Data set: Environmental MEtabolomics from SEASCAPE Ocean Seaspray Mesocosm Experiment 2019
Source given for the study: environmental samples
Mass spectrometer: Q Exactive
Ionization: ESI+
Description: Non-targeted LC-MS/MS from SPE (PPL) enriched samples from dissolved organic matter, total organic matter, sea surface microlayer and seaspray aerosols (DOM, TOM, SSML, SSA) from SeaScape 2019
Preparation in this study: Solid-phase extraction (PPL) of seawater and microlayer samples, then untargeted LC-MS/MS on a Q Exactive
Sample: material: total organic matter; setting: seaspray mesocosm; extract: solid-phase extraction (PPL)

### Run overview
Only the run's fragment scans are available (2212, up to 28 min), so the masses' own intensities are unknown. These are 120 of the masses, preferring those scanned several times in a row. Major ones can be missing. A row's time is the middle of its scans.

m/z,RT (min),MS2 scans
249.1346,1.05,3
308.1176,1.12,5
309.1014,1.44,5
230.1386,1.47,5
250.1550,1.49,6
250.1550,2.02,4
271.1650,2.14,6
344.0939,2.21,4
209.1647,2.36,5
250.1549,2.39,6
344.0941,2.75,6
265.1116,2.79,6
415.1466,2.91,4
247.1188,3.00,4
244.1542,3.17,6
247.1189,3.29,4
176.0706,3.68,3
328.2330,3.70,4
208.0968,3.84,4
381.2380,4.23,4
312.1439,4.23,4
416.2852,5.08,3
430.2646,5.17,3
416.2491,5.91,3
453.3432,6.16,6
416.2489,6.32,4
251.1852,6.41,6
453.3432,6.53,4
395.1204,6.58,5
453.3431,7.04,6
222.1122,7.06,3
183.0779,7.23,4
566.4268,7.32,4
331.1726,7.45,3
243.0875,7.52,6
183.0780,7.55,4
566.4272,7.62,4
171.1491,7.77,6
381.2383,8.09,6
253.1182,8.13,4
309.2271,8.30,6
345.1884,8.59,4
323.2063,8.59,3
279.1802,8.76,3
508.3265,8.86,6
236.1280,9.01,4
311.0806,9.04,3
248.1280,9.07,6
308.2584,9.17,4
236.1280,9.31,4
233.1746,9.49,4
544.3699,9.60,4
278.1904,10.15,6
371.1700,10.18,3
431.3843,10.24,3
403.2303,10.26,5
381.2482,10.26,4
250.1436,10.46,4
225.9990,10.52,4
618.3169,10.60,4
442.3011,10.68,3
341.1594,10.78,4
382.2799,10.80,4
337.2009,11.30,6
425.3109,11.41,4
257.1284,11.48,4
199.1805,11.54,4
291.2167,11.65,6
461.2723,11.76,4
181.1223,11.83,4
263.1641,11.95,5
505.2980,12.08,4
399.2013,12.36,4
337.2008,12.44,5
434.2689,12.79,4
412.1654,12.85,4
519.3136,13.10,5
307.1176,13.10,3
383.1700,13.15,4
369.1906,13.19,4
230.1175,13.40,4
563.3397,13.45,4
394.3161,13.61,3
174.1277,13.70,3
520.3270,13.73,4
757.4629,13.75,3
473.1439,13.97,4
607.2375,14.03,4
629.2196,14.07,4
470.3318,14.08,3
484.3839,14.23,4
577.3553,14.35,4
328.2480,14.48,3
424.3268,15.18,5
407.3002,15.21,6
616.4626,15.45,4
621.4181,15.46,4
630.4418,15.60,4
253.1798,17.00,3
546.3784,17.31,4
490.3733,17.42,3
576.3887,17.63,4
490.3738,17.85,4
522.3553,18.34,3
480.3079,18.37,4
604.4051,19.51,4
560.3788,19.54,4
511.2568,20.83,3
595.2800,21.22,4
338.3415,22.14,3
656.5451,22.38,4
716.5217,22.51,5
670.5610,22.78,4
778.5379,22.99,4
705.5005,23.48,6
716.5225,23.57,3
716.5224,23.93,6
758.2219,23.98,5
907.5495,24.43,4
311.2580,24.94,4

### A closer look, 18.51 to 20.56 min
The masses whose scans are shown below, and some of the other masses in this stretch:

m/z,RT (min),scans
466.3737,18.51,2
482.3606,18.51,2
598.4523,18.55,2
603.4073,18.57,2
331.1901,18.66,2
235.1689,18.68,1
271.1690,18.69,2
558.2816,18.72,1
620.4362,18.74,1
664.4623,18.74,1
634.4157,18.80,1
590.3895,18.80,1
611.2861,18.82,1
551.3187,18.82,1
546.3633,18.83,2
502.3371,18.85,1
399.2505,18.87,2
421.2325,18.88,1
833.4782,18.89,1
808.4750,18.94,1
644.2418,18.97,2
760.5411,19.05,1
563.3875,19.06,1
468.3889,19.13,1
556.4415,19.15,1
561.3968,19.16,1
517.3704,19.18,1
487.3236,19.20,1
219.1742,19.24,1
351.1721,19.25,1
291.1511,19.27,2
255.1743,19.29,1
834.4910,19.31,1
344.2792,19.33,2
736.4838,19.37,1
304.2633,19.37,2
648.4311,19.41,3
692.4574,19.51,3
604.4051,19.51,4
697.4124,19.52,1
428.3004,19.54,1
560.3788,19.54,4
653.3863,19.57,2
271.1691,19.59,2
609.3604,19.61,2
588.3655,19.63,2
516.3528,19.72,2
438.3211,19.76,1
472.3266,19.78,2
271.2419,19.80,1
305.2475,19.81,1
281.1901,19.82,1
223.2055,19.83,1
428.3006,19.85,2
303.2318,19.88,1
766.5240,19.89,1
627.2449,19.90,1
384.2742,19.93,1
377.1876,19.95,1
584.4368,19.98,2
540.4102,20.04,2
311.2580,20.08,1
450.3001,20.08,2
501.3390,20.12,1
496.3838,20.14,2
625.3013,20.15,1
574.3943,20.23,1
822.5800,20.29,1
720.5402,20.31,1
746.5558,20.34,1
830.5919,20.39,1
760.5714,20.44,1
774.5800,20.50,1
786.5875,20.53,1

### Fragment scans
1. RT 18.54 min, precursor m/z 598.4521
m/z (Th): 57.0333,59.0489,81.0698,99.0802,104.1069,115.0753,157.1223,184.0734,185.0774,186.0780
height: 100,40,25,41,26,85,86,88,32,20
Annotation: Small ions: 157.1223 C9H17O2+, 115.0753 C6H11O2+, 104.1069 C5H14NO+, 99.0802 C6H11O+, 81.0698 C6H9+, 59.0489 C3H7O+, 57.0333 C3H5O+. Commonly read as 104.1069 (choline), though other structures fit.

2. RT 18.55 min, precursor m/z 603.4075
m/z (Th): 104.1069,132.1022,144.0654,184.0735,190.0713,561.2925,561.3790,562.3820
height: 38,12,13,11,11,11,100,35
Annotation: Small ions: 144.0654 C6H10NO3+, 132.1022 C6H14NO2+, 104.1069 C5H14NO+. Commonly read as 104.1069 (choline), though other structures fit.

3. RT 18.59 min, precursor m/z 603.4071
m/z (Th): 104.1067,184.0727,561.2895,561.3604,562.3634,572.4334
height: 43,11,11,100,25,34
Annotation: Ion formula C30H60NaO10+; adduct and structure open. Another ion of the same compound would help confirm this.

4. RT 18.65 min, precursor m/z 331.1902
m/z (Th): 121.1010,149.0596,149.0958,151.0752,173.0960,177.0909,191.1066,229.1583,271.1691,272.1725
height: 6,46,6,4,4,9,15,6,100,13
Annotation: Likely formula C20H26O4 ([M+H]+, ion C20H27O4+).
Annotated peaks:
- m/z 271.1691 C18H23O2+ loss of C2H4O2
- m/z 229.1583 C16H21O+
- m/z 191.1066 C12H15O2+
- m/z 177.0909 C11H13O2+
- m/z 149.0958 C10H13O+
- m/z 149.0596 C9H9O2+
- m/z 121.1010 C9H13+

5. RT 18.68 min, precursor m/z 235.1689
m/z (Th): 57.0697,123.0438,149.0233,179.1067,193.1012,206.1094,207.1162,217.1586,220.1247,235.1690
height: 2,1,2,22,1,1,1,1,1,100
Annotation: Likely 3,5-Ditert-butyl-4-hydroxybenzaldehyde, CC(C)(C)c1cc(C=O)cc(C(C)(C)C)c1O (C15H22O2, [M+H]+).
Ranked candidates for C15H22O2 [M+H]+:
- 3,5-Ditert-butyl-4-hydroxybenzaldehyde, CC(C)(C)c1cc(C=O)cc(C(C)(C)C)c1O 87%
- 3,5-Di-tert-butylsalicylaldehyde, CC(C)(C)c1cc(C=O)c(O)c(C(C)(C)C)c1 5%
- other 8%
Annotated peaks:
- m/z 235.1690 C15H23O2+ (precursor)
- m/z 179.1067 C11H15O2+ from *c1cc(C=O)cc(C(C)(C)C)c1O
- m/z 57.0697 C4H9+ from *C(C)(C)C

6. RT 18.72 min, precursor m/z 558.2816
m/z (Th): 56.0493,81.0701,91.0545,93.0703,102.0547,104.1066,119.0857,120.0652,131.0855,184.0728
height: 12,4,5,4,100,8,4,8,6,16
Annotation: Small ions: 131.0855 C10H11+, 120.0652 C4H10NO3+, 104.1066 C5H14NO+, 102.0547 C4H8NO2+, 91.0545 C7H7+, 56.0493 C3H6N+. Formula candidates: C27H45NO9P+, score 0.38.

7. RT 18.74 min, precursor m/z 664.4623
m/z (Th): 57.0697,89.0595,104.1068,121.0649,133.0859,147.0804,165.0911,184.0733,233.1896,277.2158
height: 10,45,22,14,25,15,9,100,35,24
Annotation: Small ions: 165.0911 C10H13O2+, 133.0859 C6H13O3+, 121.0649 C8H9O+, 104.1068 C5H14NO+, 89.0595 C4H9O2+, 57.0697 C4H9+. Commonly read as 133.0859 (polyethylene glycol unit), 104.1068 (choline), 89.0595 (polyethylene glycol unit), though other structures fit.

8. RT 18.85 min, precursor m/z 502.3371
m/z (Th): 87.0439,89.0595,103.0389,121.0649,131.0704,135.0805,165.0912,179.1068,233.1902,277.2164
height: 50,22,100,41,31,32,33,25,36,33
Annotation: Tentatively CC(C)(C)CC(C)(C)c1ccc(OCCOCCOCCOCCOCCOCC(=O)O)cc1 (C26H44O8, [M+NH4]+).
Ranked candidates for C26H44O8 [M+NH4]+:
- CC(C)(C)CC(C)(C)c1ccc(OCCOCCOCCOCCOCCOCC(=O)O)cc1 57%
- CCCCCCCCc1ccc(OCCOCCOCCOCCOCCOCC(=O)O)cc1 12%
- CCCCCC(C)(C)c1ccc(OCCOCCOCCOCCOCCOCC(=O)O)cc1 3%
- other 28%
Annotated peaks:
- m/z 277.2164 C18H29O2+
- m/z 233.1902 C16H25O+
- m/z 179.1068 C11H15O2+
- m/z 165.0912 C10H13O2+
- m/z 135.0805 C9H11O+
- m/z 131.0704 C6H11O3+
- m/z 121.0649 C8H9O+
- m/z 103.0389 C4H7O3+
- m/z 89.0595 C4H9O2+
- m/z 87.0439 C4H7O2+

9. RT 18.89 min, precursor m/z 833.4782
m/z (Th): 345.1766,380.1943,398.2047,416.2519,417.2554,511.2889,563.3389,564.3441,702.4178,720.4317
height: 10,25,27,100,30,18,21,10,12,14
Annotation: Likely formula C43H66N6O9 ([M+Na]+, ion C43H66N6NaO9+). A better scan would help confirm this.
Annotated peaks:
- m/z 702.4178 C38H57N5NaO6+
- m/z 416.2519 C21H35N3NaO4+
- m/z 398.2047 C20H29N3NaO4+
- m/z 380.1943 C20H27N3NaO3+
- m/z 345.1766 C14H25N4O6+

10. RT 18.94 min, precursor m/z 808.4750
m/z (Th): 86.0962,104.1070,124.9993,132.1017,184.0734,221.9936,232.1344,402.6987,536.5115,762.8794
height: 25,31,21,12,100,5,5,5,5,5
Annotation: Tentative composition C43H71NO11P+. Class: Glycerophospholipids.
Annotated peaks:
- m/z 184.0734 C5H15NO4P+
- m/z 132.1017 C6H14NO2+
- m/z 124.9993 C2H6O4P+
- m/z 104.1070 C5H14NO+
- m/z 86.0962 C5H12N+

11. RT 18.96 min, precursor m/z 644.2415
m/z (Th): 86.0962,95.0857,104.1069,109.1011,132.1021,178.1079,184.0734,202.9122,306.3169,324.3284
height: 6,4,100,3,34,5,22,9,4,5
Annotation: Small ions: 132.1021 C6H14NO2+, 104.1069 C5H14NO+, 86.0962 C5H12N+. Commonly read as 104.1069 (choline), though other structures fit. Formula candidates: C25H42NO18+, score 0.34.

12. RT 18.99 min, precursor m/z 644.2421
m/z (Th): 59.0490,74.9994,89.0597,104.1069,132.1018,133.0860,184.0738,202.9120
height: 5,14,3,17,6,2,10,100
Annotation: Small ions: 132.1018 C6H14NO2+, 104.1069 C5H14NO+, 59.0490 C3H7O+. Commonly read as 104.1069 (choline), though other structures fit.

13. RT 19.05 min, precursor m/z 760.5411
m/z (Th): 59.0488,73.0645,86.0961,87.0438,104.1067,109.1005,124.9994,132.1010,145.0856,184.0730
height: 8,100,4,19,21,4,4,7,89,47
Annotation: Small ions: 145.0856 C7H13O3+, 104.1067 C5H14NO+, 87.0438 C4H7O2+, 73.0645 C4H9O+, 59.0488 C3H7O+. Commonly read as 104.1067 (choline), though other structures fit.

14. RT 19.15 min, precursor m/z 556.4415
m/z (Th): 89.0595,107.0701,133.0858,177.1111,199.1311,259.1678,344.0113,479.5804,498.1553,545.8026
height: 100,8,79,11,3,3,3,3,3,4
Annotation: Likely Octaethylene glycol monododecyl ether, CCCCCCCCCCCCOCCOCCOCCOCCOCCOCCOCCOCCO or a close isomer (C28H58O9, [M+NH4]+).
Annotated peaks:
- m/z 177.1111 C8H17O4+
- m/z 133.0858 C6H13O3+
- m/z 107.0701 C4H11O3+
- m/z 89.0595 C4H9O2+

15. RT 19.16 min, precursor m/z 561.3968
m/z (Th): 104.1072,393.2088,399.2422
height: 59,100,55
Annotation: Elutes with scan 14, and together they fit one molecule, C28H58O9, as [M+NH4]+ there and [M+Na]+ here. The ion is then C28H58NaO9+.

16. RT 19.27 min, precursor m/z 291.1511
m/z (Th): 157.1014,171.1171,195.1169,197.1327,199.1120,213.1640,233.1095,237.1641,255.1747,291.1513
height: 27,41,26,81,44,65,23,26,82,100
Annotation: Losses from the precursor: HCl to 255.1747. Formula candidates: C18H24ClO+, score 0.63. Assuming C18H24ClO+: assigned product ions: 255.1747 C18H23O+, 237.1641 C18H21+, 233.1095 C15H18Cl+, 213.1640 C16H21+, 199.1120 C14H15O+, 197.1327 C15H17+, 195.1169 C15H15+, 171.1171 C13H15+, 157.1014 C12H13+.

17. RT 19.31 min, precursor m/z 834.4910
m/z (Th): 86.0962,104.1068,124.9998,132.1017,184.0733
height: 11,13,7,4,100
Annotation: Small ions: 104.1068 C5H14NO+, 86.0962 C5H12N+.

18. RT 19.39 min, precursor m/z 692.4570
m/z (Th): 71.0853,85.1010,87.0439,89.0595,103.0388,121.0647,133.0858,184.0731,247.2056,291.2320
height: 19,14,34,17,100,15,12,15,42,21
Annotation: Tentatively CCCCCCCCCc1ccc(OCCOCCOCCOCCOCCOCCOCCOCCOCCOCC(=O)O)cc1 or a related isomer (C35H62O12, [M+NH4]+).
Ranked candidates for C35H62O12 [M+NH4]+:
- CCCCCCCCCc1ccc(OCCOCCOCCOCCOCCOCCOCCOCCOCCOCC(=O)O)cc1 42%
- CCC(C)CCC(CC)c1ccc(OCCOCCOCCOCCOCCOCCOCCOCCOCCOCC(=O)O)cc1 6%
- other 52%
Annotated peaks:
- m/z 291.2320 C19H31O2+
- m/z 247.2056 C17H27O+
- m/z 133.0858 C6H13O3+
- m/z 121.0647 C8H9O+
- m/z 103.0388 C4H7O3+
- m/z 89.0595 C4H9O2+
- m/z 87.0439 C4H7O2+
- m/z 85.1010 C6H13+
- m/z 71.0853 C5H11+

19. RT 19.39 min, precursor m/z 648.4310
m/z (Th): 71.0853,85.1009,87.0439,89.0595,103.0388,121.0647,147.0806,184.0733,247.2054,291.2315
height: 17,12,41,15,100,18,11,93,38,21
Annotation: Small ions: 121.0647 C8H9O+, 103.0388 C4H7O3+, 89.0595 C4H9O2+, 87.0439 C4H7O2+, 85.1009 C6H13+, 71.0853 C5H11+.

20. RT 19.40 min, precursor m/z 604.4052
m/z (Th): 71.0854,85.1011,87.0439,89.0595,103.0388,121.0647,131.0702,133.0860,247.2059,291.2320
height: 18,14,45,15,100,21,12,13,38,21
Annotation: Tentatively CCCCCCCCCc1ccc(OCCOCCOCCOCCOCCOCCOCCOCC(=O)O)cc1 or a related isomer (C31H54O10, [M+NH4]+). Class: Phenol ethers.
Ranked candidates for C31H54O10 [M+NH4]+:
- CCCCCCCCCc1ccc(OCCOCCOCCOCCOCCOCCOCCOCC(=O)O)cc1 39%
- CCC(C)CCC(CC)c1ccc(OCCOCCOCCOCCOCCOCCOCCOCC(=O)O)cc1 5%
- CCCCCCC(C)(C)c1ccc(OCCOCCOCCOCCOCCOCCOCCOCC(=O)O)cc1 (in silico) 3%
- other 53%
Annotated peaks:
- m/z 291.2320 C19H31O2+
- m/z 247.2059 C17H27O+
- m/z 133.0860 C6H13O3+
- m/z 131.0702 C6H11O3+
- m/z 121.0647 C8H9O+
- m/z 103.0388 C4H7O3+
- m/z 89.0595 C4H9O2+
- m/z 87.0439 C4H7O2+
- m/z 85.1011 C6H13+
- m/z 71.0854 C5H11+

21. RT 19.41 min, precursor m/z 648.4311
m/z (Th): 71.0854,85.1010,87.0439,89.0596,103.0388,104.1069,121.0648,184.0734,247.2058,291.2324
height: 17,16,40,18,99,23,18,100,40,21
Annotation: Small ions: 121.0648 C8H9O+, 104.1069 C5H14NO+, 103.0388 C4H7O3+, 89.0596 C4H9O2+, 87.0439 C4H7O2+, 85.1010 C6H13+, 71.0854 C5H11+. Commonly read as 104.1069 (choline), 89.0596 (polyethylene glycol unit), though other structures fit.

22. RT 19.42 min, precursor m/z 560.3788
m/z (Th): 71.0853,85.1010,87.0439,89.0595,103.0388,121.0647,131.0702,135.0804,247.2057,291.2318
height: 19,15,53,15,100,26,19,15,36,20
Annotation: Tentatively CCCCCCCCCc1ccc(OCCOCCOCCOCCOCCOCCOCC(=O)O)cc1 or a related isomer (C29H50O9, [M+NH4]+).
Ranked candidates for C29H50O9 [M+NH4]+:
- CCCCCCCCCc1ccc(OCCOCCOCCOCCOCCOCCOCC(=O)O)cc1 36%
- CCC(C)CCC(CC)c1ccc(OCCOCCOCCOCCOCCOCCOCC(=O)O)cc1 8%
- other 56%
Annotated peaks:
- m/z 291.2318 C19H31O2+
- m/z 247.2057 C17H27O+
- m/z 135.0804 C9H11O+
- m/z 131.0702 C6H11O3+
- m/z 121.0647 C8H9O+
- m/z 103.0388 C4H7O3+
- m/z 89.0595 C4H9O2+
- m/z 87.0439 C4H7O2+
- m/z 85.1010 C6H13+
- m/z 71.0853 C5H11+

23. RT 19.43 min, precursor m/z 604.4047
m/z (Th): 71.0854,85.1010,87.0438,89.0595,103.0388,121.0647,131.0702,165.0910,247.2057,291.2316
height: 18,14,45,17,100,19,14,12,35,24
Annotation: Tentatively CCCCCCCCCc1ccc(OCCOCCOCCOCCOCCOCCOCCOCC(=O)O)cc1 or a related isomer (C31H54O10, [M+NH4]+). Class: Phenol ethers.
Ranked candidates for C31H54O10 [M+NH4]+:
- CCCCCCCCCc1ccc(OCCOCCOCCOCCOCCOCCOCCOCC(=O)O)cc1 39%
- CCC(C)CCC(CC)c1ccc(OCCOCCOCCOCCOCCOCCOCCOCC(=O)O)cc1 5%
- CCCCCCC(C)(C)c1ccc(OCCOCCOCCOCCOCCOCCOCCOCC(=O)O)cc1 (in silico) 3%
- other 53%
Annotated peaks:
- m/z 291.2316 C19H31O2+
- m/z 247.2057 C17H27O+
- m/z 165.0910 C10H13O2+
- m/z 131.0702 C6H11O3+
- m/z 121.0647 C8H9O+
- m/z 103.0388 C4H7O3+
- m/z 89.0595 C4H9O2+
- m/z 87.0438 C4H7O2+
- m/z 85.1010 C6H13+
- m/z 71.0854 C5H11+

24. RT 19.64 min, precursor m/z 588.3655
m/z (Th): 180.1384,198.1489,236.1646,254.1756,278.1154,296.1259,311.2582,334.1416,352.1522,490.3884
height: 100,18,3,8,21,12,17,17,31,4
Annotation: Formula candidates: C30H55NO8P+, score 0.53. Top candidate: [M+H]+ of C30H54NO8P. Assuming C30H55NO8P+: fragment formulas: 352.1522 C14H27NO7P+, 334.1416 C14H25NO6P+, 311.2582 C19H35O3+, 296.1259 C11H23NO6P+, 278.1154 C11H21NO5P+, 254.1756 C14H24NO3+, 198.1489 C11H20NO2+, 180.1384 C11H18NO+.

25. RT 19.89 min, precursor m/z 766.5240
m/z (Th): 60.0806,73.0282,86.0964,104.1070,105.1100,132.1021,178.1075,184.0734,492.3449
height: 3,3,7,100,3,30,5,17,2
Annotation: Small ions: 132.1021 C6H14NO2+, 104.1070 C5H14NO+, 86.0964 C5H12N+. Commonly read as 104.1070 (choline), though other structures fit.

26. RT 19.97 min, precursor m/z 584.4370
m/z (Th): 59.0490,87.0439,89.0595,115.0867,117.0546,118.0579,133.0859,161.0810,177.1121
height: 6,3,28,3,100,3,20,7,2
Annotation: Tentatively CCCCCCCCCCCCOCCOCCOCCOCCOCCOCCOCCOCC(=O)OC or a related isomer (C29H58O10, [M+NH4]+). Class: Carboxylic acids and derivatives.
Annotated peaks:
- m/z 161.0810 C7H13O4+
- m/z 133.0859 C6H13O3+
- m/z 117.0546 C5H9O3+
- m/z 89.0595 C4H9O2+
- m/z 59.0490 C3H7O+

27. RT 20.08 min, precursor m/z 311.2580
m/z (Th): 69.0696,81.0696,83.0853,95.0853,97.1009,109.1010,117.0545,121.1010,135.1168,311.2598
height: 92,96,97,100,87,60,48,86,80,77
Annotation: Likely formula C19H36O4 ([M+H-H2O]+, ion C19H35O3+). Class: Glycerolipids.
Annotated peaks:
- m/z 311.2598 C19H35O3+ (precursor)
- m/z 135.1168 C10H15+
- m/z 121.1010 C9H13+
- m/z 117.0545 C5H9O3+
- m/z 109.1010 C8H13+
- m/z 97.1009 C7H13+
- m/z 95.0853 C7H11+
- m/z 83.0853 C6H11+
- m/z 81.0696 C6H9+
- m/z 69.0696 C5H9+

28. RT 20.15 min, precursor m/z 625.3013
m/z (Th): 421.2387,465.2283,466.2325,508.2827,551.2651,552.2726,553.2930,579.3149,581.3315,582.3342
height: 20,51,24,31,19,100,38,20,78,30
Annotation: Likely formula C36H40N4O6 ([M+H]+, ion C36H41N4O6+). Class: Tetrapyrroles and derivatives.
Ranked candidates for C36H40N4O6 [M+H]+:
- C=CC1=C(C)C2=NC1=CC1=NC(=CC3=C(C)C(=C(O)O)C(=N3)C(CC(=O)OCC)=C3NC(=C2)C(C)C3CCC(=O)O)C(CC)=C1C 8%
- CCC1=C(C)C2=CC3=C(C=CO)C(C)(O)C(=CC4=NC(=CC5=NC(=CC1=N2)C(C)=C5CCC(=O)OC)C(CCC(=O)OC)=C4C)N3 6%
- other 86%
Annotated peaks:
- m/z 551.2651 C33H35N4O4+ loss of C3H6O2
- m/z 421.2387 C28H29N4+

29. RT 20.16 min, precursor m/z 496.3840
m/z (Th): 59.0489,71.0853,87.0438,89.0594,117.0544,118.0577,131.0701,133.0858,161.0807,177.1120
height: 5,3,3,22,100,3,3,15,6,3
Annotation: Likely CCCCCCCCCCCCOCCOCCOCCOCCOCCOCC(=O)OC or a close isomer (C25H50O8, [M+NH4]+). Class: Carboxylic acids and derivatives.
Annotated peaks:
- m/z 161.0807 C7H13O4+
- m/z 133.0858 C6H13O3+
- m/z 117.0544 C5H9O3+
- m/z 89.0594 C4H9O2+
- m/z 59.0489 C3H7O+

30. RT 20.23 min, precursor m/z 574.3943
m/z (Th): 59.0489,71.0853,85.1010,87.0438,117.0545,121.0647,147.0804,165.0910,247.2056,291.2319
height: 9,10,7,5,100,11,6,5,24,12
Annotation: Tentatively CCCCCCCCCc1ccc(OCCOCCOCCOCCOCCOCCOCC(=O)OC)cc1 or a related isomer (C30H52O9, [M+NH4]+). Class: Phenol ethers.
Ranked candidates for C30H52O9 [M+NH4]+:
- CCCCCCCCCc1ccc(OCCOCCOCCOCCOCCOCCOCC(=O)OC)cc1 41%
- CCCCCCCCCc1ccc(OCCOCCOCCOCCOCCOCCOCCC(=O)O)cc1 19%
- other 40%
Annotated peaks:
- m/z 291.2319 C19H31O2+
- m/z 247.2056 C17H27O+
- m/z 165.0910 C10H13O2+
- m/z 147.0804 C10H11O+
- m/z 121.0647 C8H9O+
- m/z 117.0545 C5H9O3+
- m/z 87.0438 C4H7O2+
- m/z 85.1010 C6H13+
- m/z 71.0853 C5H11+
- m/z 59.0489 C3H7O+

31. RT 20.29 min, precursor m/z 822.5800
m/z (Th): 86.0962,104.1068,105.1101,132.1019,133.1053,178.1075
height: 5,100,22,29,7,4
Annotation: Small ions: 132.1019 C6H14NO2+, 104.1068 C5H14NO+. Commonly read as 104.1068 (choline), though other structures fit.

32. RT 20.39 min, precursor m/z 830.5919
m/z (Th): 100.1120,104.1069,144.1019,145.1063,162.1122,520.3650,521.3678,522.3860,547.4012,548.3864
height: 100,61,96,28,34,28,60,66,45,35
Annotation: DGTS or DGTA betaine lipid; DGTS 42:11; C52H79NO7; [M+H]+.
Annotated peaks:
- m/z 548.3864 C36H52O4+•
- m/z 547.4012 C36H53NO3+•
- m/z 522.3860 C38H50O+•
- m/z 162.1122 C7H16NO3+
- m/z 144.1019 C7H14NO2+
- m/z 100.1120 C6H14N+

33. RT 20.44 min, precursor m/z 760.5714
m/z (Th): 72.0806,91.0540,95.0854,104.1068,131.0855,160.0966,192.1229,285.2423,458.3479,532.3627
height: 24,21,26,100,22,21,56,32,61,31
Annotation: Tentative composition C45H78NO8+.
Annotated peaks:
- m/z 532.3627 C31H50NO6+
- m/z 458.3479 C25H48NO6+
- m/z 285.2423 C17H33O3+
- m/z 192.1229 C8H18NO4+
- m/z 160.0966 C7H14NO3+
- m/z 131.0855 C10H11+
- m/z 104.1068 C5H14NO+
- m/z 95.0854 C7H11+
- m/z 91.0540 C7H7+
- m/z 72.0806 C4H10N+

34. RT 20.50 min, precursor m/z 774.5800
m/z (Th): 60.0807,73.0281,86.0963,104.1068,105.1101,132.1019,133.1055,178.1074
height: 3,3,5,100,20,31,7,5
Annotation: Tentative composition C46H78NO8+.

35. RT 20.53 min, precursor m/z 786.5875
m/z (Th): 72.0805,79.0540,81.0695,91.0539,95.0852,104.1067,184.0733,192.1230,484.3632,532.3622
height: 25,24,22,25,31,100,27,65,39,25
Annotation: Tentative composition C47H80NO8+.
Annotated peaks:
- m/z 532.3622 C31H50NO6+
- m/z 484.3632 C27H50NO6+
- m/z 192.1230 C8H18NO4+
- m/z 104.1067 C5H14NO+
- m/z 95.0852 C7H11+
- m/z 91.0539 C7H7+
- m/z 81.0695 C6H9+
- m/z 79.0540 C6H7+
- m/z 72.0805 C4H10N+

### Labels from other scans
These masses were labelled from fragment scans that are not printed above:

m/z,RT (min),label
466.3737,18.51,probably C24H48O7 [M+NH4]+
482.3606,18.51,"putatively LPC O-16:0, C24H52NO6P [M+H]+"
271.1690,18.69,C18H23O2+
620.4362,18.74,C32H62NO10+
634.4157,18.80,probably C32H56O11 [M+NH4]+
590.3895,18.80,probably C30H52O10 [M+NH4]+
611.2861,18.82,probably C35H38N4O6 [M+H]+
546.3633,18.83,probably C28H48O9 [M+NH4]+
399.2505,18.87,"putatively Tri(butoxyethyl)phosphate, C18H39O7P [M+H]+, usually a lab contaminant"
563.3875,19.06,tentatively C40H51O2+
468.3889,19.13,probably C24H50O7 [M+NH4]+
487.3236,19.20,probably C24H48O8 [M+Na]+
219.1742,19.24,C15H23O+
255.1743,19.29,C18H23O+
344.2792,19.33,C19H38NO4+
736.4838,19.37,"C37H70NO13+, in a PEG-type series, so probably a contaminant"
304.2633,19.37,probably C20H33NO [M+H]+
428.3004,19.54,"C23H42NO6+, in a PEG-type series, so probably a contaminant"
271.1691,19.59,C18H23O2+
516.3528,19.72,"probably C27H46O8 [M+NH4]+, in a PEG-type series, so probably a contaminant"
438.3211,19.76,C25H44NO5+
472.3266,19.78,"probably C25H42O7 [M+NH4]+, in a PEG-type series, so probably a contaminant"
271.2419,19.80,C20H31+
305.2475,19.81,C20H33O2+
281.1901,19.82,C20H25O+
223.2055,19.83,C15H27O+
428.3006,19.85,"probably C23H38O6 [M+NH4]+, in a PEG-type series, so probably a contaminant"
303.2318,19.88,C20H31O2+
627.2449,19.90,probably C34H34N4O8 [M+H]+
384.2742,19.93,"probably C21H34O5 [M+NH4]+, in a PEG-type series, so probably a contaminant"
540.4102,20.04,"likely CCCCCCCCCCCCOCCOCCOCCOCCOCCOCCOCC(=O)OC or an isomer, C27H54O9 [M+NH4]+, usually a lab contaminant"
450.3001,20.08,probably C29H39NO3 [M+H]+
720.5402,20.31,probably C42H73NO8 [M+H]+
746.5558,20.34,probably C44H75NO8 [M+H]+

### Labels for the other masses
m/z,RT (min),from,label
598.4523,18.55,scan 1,unlabelled
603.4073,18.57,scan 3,probably C30H60NaO10+
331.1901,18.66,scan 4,probably C20H26O4 [M+H]+
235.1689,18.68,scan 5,"likely 3,5-Ditert-butyl-4-hydroxybenzaldehyde, C15H22O2 [M+H]+, usually a lab contaminant"
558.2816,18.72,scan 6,unlabelled
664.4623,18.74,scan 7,unlabelled
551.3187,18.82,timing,probably [M+Na]+ of the molecule that gives 546.3633 (C28H48O9)
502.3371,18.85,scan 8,"tentatively CC(C)(C)CC(C)(C)c1ccc(OCCOCCOCCOCCOCCOCC(=O)O)cc1, C26H44O8 [M+NH4]+, usually a lab contaminant"
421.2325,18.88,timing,"probably [M+Na]+ of the molecule that gives 399.2505 (putatively Tri(butoxyethyl)phosphate), usually a lab contaminant"
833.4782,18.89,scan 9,probably C43H66N6O9 [M+Na]+
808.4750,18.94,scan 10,tentatively C43H71NO11P+
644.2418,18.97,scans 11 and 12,unlabelled
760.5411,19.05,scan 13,unlabelled
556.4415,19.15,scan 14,"likely Octaethylene glycol monododecyl ether or an isomer, C28H58O9 [M+NH4]+, usually a lab contaminant"
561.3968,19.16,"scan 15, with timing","probably [M+Na]+ of the molecule that gives 556.4415 (likely Octaethylene glycol monododecyl ether or an isomer), usually a lab contaminant"
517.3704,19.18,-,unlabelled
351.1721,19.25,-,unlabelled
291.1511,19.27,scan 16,unlabelled
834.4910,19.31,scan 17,unlabelled
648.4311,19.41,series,"likely a PEG-type polymer or detergent, one of a series with steps of C2H4O"
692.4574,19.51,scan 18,"tentatively CCCCCCCCCc1ccc(OCCOCCOCCOCCOCCOCCOCCOCCOCCOCC(=O)O)cc1 or an isomer, C35H62O12 [M+NH4]+, usually a lab contaminant"
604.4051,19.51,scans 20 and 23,"tentatively CCCCCCCCCc1ccc(OCCOCCOCCOCCOCCOCCOCCOCC(=O)O)cc1 or an isomer, C31H54O10 [M+NH4]+, usually a lab contaminant"
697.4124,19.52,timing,"probably [M+Na]+ of the molecule that gives 692.4574 (C35H62O12), usually a lab contaminant"
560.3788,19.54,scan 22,"tentatively CCCCCCCCCc1ccc(OCCOCCOCCOCCOCCOCCOCC(=O)O)cc1 or an isomer, C29H50O9 [M+NH4]+, usually a lab contaminant"
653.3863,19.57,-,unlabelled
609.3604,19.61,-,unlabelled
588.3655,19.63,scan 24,unlabelled
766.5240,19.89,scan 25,unlabelled
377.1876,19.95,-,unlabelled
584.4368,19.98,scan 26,"tentatively CCCCCCCCCCCCOCCOCCOCCOCCOCCOCCOCCOCC(=O)OC or an isomer, C29H58O10 [M+NH4]+, usually a lab contaminant"
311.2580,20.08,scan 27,probably C19H36O4 [M+H-H2O]+
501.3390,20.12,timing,"probably [M+Na]+ of the molecule that gives 496.3838 (likely CCCCCCCCCCCCOCCOCCOCCOCCOCCOCC(=O)OC or an isomer), usually a lab contaminant"
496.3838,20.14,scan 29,"likely CCCCCCCCCCCCOCCOCCOCCOCCOCCOCC(=O)OC or an isomer, C25H50O8 [M+NH4]+, usually a lab contaminant"
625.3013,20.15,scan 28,probably C36H40N4O6 [M+H]+
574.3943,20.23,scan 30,"tentatively CCCCCCCCCc1ccc(OCCOCCOCCOCCOCCOCCOCC(=O)OC)cc1 or an isomer, C30H52O9 [M+NH4]+, usually a lab contaminant"
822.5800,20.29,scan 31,unlabelled
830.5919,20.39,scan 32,"DGTS 42:11, C52H79NO7 [M+H]+"
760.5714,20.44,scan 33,tentatively C45H78NO8+
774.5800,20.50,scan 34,perhaps an isotope peak of C46H78NO8+
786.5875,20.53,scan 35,tentatively C47H80NO8+

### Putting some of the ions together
- At 18.83 min, 2 masses probably come from one molecule, C28H48O9: 546.3633 [M+NH4]+ and 551.3187 [M+Na]+.
- At 18.87 min, 2 masses probably come from one molecule, putatively Tri(butoxyethyl)phosphate (C18H39O7P), usually a lab contaminant: 399.2505 [M+H]+ and 421.2325 [M+Na]+.
- At 19.15 min, 2 masses probably come from one molecule, likely Octaethylene glycol monododecyl ether or an isomer (C28H58O9), usually a lab contaminant: 556.4415 [M+NH4]+ and 561.3968 [M+Na]+.
- At 19.51 min, 2 masses probably come from one molecule, tentatively CCCCCCCCCc1ccc(OCCOCCOCCOCCOCCOCCOCCOCCOCCOCC(=O)O)cc1 or an isomer (C35H62O12), usually a lab contaminant: 692.4574 [M+NH4]+ and 697.4124 [M+Na]+.
- At 20.14 min, 2 masses probably come from one molecule, likely CCCCCCCCCCCCOCCOCCOCCOCCOCCOCC(=O)OC or an isomer (C25H50O8), usually a lab contaminant: 496.3838 [M+NH4]+ and 501.3390 [M+Na]+.